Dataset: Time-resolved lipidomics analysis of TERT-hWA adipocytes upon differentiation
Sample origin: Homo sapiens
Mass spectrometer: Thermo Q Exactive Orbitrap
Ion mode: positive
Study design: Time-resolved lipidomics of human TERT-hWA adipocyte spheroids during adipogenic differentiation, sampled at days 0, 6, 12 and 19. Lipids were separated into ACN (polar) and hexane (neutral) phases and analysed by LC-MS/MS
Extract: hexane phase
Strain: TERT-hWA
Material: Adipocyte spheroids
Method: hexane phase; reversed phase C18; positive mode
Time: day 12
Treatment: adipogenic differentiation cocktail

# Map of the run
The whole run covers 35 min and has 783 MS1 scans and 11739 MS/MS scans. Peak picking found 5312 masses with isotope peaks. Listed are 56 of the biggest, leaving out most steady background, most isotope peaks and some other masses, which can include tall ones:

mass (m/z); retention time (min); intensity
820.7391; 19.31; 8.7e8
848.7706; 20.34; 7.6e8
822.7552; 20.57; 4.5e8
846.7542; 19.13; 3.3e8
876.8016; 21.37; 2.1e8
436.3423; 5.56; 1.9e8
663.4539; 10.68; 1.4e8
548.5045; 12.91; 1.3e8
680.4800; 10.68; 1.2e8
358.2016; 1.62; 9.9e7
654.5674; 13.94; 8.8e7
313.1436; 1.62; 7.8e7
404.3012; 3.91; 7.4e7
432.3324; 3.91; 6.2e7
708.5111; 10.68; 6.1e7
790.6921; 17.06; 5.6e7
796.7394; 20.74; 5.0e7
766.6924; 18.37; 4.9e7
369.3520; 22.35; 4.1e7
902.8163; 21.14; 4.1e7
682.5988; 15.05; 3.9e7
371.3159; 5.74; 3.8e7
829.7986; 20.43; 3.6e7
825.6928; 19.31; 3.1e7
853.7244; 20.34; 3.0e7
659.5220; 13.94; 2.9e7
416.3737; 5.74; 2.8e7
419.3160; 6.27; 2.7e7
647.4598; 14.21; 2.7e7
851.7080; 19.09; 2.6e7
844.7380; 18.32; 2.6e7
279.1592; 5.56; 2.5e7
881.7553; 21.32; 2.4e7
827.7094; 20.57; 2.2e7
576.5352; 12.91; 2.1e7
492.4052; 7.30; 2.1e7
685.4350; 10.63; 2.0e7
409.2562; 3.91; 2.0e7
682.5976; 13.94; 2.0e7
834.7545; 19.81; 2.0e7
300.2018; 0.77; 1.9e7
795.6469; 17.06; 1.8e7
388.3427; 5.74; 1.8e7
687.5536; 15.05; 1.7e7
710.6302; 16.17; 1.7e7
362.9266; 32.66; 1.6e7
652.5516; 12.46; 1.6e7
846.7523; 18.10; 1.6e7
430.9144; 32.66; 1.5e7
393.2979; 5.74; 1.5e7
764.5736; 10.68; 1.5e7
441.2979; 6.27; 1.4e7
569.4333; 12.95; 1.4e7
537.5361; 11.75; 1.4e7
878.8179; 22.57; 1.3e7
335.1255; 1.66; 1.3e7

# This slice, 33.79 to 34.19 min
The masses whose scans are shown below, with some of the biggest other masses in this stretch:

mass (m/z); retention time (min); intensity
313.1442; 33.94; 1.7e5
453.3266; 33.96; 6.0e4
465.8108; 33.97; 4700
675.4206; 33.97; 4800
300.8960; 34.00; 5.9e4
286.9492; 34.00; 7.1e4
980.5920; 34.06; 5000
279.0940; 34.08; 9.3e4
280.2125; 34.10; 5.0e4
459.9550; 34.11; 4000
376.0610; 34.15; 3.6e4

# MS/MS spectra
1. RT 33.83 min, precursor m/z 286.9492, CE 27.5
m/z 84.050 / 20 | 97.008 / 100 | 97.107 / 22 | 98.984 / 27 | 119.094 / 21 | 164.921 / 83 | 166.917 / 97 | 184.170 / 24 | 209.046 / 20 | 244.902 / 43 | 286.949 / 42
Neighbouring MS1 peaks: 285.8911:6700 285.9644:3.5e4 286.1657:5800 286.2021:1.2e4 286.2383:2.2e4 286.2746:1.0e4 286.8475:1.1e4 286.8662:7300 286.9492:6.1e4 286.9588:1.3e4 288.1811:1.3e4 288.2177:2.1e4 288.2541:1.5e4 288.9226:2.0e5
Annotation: Reads as inorganic or metal-containing ion. Estimated probability 0.80. The spectrum may be mixed.

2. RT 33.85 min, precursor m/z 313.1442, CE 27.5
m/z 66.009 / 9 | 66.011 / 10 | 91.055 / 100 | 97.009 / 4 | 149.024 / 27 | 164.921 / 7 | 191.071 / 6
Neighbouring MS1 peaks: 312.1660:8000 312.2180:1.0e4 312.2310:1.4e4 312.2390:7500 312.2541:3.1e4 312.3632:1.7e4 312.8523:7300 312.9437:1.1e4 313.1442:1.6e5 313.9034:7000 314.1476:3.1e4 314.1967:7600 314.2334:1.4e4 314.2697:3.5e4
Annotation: [M+H]+ of C19H20O4; probably Benzyl butyl phthalate, CCCCOC(=O)c1ccccc1C(=O)OCc1ccccc1 or a near isomer. Estimated probability 0.80.
Assigned peaks: 91.055 C7H7+; 149.024 C8H5O3+; 191.071 C11H11O3+

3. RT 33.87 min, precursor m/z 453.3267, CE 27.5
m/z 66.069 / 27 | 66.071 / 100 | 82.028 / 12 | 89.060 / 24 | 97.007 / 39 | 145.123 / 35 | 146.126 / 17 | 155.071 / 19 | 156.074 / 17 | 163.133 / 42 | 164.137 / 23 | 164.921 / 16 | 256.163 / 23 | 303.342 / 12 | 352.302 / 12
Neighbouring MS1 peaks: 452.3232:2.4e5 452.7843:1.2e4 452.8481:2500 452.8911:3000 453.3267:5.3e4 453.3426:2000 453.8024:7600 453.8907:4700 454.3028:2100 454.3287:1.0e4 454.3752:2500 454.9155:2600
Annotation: The ion is C22H46NO8+. The selected precursor is its M+1 isotope peak.

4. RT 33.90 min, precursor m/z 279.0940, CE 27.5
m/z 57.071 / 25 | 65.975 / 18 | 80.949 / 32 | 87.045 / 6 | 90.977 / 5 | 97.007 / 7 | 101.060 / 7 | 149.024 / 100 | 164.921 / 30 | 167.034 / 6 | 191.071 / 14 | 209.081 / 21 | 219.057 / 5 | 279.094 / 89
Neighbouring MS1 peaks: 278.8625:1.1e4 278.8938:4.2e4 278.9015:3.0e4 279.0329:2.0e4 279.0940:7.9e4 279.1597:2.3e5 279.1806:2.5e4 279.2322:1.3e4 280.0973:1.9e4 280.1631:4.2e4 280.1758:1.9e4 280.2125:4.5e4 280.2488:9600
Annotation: Best ion formula, uncertain: C18H16OP+. Much of the strong signal is not assigned to this ion. The spectrum may be mixed.

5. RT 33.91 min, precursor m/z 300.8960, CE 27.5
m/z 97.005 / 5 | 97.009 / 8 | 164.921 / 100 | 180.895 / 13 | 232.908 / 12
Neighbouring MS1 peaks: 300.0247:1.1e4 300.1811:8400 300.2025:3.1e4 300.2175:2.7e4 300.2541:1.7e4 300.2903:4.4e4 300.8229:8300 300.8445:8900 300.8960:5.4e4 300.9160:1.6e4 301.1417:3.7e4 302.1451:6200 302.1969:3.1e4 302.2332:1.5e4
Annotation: Reads as inorganic or metal-containing ion. Estimated probability 0.80. The spectrum may be mixed.

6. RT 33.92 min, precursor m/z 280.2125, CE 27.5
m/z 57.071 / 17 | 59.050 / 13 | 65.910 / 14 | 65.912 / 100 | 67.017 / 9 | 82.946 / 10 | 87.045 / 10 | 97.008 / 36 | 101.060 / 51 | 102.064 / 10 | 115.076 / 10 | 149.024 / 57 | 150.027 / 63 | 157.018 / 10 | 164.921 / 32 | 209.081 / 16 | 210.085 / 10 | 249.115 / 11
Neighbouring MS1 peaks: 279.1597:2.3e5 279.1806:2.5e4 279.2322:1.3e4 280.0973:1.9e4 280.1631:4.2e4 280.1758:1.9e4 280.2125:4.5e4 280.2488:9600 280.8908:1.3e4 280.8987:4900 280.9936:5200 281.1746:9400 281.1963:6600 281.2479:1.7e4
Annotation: By mass alone: 59.050 C3H7O+, 57.071 C4H9+. The spectrum may be mixed.

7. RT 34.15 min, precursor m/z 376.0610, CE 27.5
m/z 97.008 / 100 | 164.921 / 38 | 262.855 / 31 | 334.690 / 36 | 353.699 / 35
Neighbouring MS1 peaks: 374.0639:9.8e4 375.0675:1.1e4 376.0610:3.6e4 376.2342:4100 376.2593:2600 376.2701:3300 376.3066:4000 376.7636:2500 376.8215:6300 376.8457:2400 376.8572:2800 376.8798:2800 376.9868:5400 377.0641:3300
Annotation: Reads as inorganic or metal-containing ion. Estimated probability 0.65.

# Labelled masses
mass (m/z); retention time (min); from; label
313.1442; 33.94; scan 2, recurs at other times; likely Benzyl butyl phthalate or an isomer, C19H20O4 [M+H]+, usually a lab contaminant (perhaps background, or a peak's tail)
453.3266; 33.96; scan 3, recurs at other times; perhaps an isotope peak of C22H46NO8+ (perhaps background, or a peak's tail)
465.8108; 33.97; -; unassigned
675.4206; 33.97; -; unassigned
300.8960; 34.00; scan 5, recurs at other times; probably an inorganic or metal-containing ion (perhaps background, or a peak's tail)
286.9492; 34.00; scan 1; probably an inorganic or metal-containing ion
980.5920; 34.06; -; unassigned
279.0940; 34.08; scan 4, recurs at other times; tentatively C18H16OP+ (the spectrum may be mixed) (perhaps background, or a peak's tail)
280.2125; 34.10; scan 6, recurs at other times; unassigned (perhaps background, or a peak's tail)
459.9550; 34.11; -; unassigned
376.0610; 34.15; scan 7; probably an inorganic or metal-containing ion